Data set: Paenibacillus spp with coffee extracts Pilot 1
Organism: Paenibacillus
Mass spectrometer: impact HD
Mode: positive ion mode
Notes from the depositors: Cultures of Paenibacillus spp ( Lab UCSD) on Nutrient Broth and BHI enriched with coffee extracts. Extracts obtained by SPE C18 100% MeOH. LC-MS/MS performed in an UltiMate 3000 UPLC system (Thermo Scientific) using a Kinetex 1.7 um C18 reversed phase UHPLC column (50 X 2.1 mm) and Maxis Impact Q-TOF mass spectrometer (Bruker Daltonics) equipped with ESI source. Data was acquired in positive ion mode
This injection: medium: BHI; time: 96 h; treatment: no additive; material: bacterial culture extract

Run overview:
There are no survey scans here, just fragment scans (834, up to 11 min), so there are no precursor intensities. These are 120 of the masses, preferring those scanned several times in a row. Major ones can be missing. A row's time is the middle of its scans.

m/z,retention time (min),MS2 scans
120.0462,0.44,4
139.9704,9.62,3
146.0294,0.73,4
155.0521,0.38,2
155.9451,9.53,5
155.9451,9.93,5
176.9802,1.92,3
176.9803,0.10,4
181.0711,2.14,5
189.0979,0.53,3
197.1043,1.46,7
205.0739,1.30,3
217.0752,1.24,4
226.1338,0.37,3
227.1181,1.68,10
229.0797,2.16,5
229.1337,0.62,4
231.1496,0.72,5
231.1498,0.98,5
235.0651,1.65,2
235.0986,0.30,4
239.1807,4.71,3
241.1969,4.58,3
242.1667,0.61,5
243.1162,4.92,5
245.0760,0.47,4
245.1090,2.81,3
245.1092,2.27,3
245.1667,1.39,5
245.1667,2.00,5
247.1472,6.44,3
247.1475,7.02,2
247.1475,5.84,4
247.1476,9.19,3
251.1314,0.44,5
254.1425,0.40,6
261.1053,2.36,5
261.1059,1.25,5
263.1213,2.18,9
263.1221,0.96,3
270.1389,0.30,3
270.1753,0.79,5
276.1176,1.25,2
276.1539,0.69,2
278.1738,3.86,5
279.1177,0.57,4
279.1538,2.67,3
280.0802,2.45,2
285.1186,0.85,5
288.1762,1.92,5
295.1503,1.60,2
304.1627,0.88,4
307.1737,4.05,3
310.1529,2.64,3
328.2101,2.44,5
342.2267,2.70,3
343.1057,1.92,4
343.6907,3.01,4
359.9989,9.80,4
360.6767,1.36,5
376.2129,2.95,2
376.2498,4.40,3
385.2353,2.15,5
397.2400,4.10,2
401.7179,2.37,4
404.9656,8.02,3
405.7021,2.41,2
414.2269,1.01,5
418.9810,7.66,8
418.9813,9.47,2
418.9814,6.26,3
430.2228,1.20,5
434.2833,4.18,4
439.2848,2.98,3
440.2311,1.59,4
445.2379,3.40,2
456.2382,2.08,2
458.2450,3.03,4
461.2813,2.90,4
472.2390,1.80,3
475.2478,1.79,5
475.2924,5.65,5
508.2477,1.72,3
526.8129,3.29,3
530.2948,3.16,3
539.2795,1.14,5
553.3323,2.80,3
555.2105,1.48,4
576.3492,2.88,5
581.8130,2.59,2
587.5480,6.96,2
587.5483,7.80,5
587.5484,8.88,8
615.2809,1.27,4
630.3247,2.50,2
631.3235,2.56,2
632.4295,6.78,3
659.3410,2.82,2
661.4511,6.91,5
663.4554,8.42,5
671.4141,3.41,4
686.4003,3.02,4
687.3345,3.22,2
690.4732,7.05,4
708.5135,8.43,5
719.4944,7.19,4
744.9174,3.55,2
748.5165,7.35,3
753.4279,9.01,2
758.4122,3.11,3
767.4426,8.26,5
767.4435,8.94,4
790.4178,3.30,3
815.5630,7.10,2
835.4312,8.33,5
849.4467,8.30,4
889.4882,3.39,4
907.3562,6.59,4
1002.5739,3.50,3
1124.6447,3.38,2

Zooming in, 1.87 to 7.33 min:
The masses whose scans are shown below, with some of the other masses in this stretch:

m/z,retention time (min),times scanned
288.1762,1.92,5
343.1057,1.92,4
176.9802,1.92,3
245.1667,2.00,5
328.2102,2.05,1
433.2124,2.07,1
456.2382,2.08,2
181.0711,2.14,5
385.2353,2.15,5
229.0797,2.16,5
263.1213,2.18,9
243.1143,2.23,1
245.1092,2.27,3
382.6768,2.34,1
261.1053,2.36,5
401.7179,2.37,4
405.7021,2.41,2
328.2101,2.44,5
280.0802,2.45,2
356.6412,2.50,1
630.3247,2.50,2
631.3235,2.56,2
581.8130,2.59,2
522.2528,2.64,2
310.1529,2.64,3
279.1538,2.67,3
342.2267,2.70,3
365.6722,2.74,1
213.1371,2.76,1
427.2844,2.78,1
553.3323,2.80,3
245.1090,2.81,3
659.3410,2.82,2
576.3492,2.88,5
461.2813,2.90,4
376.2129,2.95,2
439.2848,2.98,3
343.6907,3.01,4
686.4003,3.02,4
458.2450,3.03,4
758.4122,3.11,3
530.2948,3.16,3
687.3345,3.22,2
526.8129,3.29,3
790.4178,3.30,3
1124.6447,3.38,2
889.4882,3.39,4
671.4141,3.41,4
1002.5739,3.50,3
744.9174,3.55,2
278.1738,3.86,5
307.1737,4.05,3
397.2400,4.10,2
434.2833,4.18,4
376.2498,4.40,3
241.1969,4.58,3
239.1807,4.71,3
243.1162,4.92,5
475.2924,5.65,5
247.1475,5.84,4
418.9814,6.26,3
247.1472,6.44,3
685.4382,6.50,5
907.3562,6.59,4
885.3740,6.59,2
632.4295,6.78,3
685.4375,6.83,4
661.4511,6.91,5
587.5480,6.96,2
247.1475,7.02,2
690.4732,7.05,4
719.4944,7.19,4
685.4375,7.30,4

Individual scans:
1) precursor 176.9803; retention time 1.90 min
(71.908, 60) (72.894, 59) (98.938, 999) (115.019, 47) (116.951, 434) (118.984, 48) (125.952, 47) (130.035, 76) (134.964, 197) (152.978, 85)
Reads as inorganic or metal-containing ion.

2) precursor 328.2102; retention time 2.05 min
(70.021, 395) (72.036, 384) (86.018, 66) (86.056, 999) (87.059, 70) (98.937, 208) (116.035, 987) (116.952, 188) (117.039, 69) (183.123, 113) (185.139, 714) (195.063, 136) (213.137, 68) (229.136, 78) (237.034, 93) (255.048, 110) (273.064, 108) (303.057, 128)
Small ions: 116.035 C4H6NO3+. No confident formula. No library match.

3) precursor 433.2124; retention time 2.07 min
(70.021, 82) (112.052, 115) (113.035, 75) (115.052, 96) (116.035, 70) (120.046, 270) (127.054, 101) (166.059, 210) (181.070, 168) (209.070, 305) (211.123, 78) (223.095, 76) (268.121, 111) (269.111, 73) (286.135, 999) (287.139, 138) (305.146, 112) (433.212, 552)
Small ions: 127.054 C10H7+, 116.035 C4H6NO3+, 113.035 C4H5N2O2+. Formula candidates: C18H33N4O6S+, score 0.12. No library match.

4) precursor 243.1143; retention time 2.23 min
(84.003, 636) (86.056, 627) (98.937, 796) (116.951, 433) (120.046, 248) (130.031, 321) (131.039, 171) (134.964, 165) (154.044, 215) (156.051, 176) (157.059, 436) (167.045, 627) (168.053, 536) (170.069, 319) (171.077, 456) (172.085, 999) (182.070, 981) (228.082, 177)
No confident formula. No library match.

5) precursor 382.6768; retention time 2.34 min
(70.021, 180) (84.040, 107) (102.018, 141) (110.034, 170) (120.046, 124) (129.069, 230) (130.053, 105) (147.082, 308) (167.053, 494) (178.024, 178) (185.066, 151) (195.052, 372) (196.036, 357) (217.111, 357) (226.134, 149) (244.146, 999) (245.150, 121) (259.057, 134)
Small ions: 110.034 C4H4N3O+. No confident formula. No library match.

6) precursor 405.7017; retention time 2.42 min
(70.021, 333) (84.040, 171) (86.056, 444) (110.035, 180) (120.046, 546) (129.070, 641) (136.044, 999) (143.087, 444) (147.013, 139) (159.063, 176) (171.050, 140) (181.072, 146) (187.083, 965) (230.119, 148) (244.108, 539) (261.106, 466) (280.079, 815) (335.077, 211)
Small ions: 129.070 C10H9+, 110.035 C4H4N3O+. No confident formula. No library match.

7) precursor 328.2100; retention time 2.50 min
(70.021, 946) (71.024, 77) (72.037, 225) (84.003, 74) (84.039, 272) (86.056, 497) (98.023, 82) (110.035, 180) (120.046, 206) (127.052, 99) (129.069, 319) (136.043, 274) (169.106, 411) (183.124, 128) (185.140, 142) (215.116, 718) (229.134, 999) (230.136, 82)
Small ions: 129.069 C10H9+, 110.035 C4H4N3O+. No confident formula. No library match.

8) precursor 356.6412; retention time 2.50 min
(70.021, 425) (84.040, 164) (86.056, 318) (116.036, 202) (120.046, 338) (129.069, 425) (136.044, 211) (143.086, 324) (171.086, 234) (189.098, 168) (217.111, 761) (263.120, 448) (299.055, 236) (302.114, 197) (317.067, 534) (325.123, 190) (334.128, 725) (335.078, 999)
Small ions: 143.086 C11H11+, 129.069 C10H9+. No confident formula. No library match.

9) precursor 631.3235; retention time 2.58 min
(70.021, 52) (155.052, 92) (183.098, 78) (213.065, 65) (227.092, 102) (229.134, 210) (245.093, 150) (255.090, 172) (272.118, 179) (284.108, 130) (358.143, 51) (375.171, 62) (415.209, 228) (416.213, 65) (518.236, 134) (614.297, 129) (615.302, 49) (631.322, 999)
Neutral losses: NH3 to 614.297. No confident formula. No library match.

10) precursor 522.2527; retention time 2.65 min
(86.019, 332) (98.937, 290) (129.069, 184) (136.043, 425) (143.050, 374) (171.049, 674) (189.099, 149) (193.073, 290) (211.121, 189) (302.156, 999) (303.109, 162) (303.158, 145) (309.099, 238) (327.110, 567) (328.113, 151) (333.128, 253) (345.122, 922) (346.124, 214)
Small ions: 129.069 C10H9+. No confident formula. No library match.

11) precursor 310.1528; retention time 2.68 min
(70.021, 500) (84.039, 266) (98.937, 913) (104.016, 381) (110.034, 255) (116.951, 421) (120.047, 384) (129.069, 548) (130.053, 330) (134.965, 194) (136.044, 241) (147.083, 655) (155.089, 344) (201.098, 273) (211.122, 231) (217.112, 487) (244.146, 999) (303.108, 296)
Small ions: 110.034 C4H4N3O+. No confident formula. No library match.

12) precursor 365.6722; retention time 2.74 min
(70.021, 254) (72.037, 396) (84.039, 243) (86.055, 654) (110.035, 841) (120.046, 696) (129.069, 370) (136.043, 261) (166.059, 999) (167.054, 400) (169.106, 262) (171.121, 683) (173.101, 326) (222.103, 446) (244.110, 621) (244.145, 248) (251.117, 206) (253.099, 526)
Small ions: 129.069 C10H9+, 110.035 C4H4N3O+. No confident formula. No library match.

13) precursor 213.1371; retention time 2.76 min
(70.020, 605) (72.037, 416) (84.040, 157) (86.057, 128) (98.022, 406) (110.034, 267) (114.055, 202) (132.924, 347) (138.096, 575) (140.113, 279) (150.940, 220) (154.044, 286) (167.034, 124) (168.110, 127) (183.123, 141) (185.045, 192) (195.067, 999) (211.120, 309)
No confident formula. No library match.

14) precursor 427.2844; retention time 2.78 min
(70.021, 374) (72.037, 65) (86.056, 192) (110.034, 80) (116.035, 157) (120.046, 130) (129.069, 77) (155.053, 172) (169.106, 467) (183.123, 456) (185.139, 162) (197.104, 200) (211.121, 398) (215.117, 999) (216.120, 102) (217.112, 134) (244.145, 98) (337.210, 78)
Small ions: 129.069 C10H9+, 110.034 C4H4N3O+. No confident formula. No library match.

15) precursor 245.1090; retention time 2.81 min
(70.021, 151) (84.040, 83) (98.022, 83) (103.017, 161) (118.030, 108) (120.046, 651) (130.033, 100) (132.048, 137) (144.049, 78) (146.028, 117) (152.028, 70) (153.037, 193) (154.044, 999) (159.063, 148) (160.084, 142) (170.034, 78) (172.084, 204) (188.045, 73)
Neutral losses: C3H9NO2 to 154.044. No confident formula. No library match.

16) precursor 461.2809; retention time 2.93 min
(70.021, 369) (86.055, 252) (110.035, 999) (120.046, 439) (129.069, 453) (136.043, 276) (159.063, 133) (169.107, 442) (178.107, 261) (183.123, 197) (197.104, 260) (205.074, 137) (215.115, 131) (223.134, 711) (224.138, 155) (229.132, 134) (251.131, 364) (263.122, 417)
Small ions: 129.069 C10H9+. No confident formula. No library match.

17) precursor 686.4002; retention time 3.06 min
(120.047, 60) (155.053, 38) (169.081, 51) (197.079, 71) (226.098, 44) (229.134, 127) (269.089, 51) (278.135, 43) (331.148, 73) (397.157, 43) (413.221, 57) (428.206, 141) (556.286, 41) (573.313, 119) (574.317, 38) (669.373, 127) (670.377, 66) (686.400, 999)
Peaks explained: 669.373 C35H54N2NaO9+, 573.313 C29H46N2NaO8+, 229.134 C14H17N2O+, 197.079 C8H14NaO4+. C35H57N3NaO9+ fits the precursor's mass; [M+Na]+ of C35H57N3O9. Structure not assigned.

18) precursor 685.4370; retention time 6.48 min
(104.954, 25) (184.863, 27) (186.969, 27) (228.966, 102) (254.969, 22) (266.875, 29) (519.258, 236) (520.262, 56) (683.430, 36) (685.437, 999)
Ion formula C42H63NaO4P+; adduct and structure open. Another ion of the same compound would help confirm this.

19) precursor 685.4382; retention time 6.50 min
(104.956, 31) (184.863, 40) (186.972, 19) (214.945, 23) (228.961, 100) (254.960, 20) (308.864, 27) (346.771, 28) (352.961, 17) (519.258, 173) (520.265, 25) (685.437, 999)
Ion formula probably C42H63NaO4P+. Another ion of the same compound would help confirm this.

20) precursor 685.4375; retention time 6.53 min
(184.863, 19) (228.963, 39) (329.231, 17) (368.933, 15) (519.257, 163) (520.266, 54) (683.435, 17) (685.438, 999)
Ion formula C42H63NaO4P+; adduct and structure open. Another ion of the same compound would help confirm this.

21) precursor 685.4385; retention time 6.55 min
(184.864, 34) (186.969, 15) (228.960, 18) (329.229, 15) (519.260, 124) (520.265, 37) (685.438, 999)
Ion formula probably C42H63NaO4P+. Another ion of the same compound would help confirm this.

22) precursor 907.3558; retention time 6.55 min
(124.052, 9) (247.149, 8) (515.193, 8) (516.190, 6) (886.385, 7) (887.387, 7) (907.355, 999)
Ion formula probably C42H60NaO20+. This scan alone may not settle the call.

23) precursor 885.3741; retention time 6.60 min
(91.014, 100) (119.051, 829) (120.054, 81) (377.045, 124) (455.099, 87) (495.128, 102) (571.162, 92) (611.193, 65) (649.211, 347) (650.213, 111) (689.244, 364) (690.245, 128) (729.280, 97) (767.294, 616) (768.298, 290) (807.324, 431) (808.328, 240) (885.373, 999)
Neutral losses: C6H6 to 807.324. Ion formula probably C42H61O20+. Another ion of the same compound would help confirm this.

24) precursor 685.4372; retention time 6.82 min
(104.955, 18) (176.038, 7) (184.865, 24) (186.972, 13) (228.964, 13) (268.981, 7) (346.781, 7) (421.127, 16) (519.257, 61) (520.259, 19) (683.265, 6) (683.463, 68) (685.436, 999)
Ion formula probably C42H63NaO4P+. Another ion of the same compound would help confirm this.

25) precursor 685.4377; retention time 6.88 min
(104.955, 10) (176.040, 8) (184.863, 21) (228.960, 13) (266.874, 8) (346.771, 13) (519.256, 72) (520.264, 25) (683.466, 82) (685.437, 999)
Ion formula probably C42H63NaO4P+. Another ion of the same compound would help confirm this.

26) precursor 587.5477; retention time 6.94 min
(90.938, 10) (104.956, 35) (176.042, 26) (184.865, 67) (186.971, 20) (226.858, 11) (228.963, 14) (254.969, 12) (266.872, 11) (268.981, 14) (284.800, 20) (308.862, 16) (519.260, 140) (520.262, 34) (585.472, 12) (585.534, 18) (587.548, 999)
Reads as inorganic or metal-containing ion. This scan alone may not settle the call.

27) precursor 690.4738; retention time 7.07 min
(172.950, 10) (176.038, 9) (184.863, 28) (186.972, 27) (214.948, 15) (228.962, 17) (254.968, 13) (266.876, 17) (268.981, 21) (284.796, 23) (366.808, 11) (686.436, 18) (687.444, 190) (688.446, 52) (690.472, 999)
Formula candidates: C36H69NO9P+, score 0.22. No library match.

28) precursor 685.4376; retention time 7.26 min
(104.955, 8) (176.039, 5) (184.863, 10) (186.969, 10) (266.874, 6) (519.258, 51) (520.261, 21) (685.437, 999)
Ion formula probably C42H63NaO4P+. Another ion of the same compound would help confirm this.

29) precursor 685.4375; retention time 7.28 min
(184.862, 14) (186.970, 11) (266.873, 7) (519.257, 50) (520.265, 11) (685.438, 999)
Ion formula probably C42H63NaO4P+. Another ion of the same compound would help confirm this.

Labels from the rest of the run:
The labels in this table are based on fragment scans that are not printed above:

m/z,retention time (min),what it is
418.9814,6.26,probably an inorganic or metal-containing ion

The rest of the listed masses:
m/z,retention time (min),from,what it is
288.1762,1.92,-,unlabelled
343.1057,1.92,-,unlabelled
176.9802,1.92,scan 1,probably an inorganic or metal-containing ion
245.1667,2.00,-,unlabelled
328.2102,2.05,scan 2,unlabelled
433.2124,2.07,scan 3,unlabelled
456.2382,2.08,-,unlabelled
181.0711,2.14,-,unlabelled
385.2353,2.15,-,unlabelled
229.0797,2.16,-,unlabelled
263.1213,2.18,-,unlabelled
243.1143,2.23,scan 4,unlabelled
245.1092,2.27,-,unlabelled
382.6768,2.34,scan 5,unlabelled
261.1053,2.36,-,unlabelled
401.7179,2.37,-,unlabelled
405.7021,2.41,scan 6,unlabelled
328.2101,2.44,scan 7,unlabelled
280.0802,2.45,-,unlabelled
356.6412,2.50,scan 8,unlabelled
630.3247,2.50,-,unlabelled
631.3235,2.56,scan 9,unlabelled
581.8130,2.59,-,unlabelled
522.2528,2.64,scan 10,unlabelled
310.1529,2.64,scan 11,unlabelled
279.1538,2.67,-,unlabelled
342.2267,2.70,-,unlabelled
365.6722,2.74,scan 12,unlabelled
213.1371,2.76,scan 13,unlabelled
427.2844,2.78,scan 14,unlabelled
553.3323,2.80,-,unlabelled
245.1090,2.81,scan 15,unlabelled
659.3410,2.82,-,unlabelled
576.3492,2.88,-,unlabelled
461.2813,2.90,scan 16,unlabelled
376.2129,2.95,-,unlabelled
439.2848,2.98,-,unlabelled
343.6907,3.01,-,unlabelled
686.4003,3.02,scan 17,probably C35H57N3O9 [M+Na]+
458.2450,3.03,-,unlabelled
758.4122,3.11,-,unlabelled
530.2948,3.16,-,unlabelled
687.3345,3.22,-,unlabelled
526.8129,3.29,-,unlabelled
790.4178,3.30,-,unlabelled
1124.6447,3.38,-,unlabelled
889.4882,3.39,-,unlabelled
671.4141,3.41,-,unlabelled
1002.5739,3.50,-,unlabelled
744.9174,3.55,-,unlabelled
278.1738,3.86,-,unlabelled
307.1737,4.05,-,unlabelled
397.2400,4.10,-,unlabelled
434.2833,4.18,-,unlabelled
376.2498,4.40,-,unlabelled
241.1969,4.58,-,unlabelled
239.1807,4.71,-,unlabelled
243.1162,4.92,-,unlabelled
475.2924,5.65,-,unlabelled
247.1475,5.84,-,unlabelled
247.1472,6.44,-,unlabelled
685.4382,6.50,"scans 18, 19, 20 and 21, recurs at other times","probably C42H63NaO4P+ (perhaps background, or a peak's tail)"
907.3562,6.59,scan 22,tentatively C42H60NaO20+
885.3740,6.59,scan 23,tentatively C42H61O20+
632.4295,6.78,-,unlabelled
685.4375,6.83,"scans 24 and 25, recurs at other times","tentatively C42H63NaO4P+ (perhaps background, or a peak's tail)"
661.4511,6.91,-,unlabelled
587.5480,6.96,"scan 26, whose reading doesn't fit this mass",unlabelled
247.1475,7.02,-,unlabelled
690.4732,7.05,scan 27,unlabelled
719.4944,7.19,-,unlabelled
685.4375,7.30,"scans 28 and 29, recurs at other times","tentatively C42H63NaO4P+ (perhaps background, or a peak's tail)"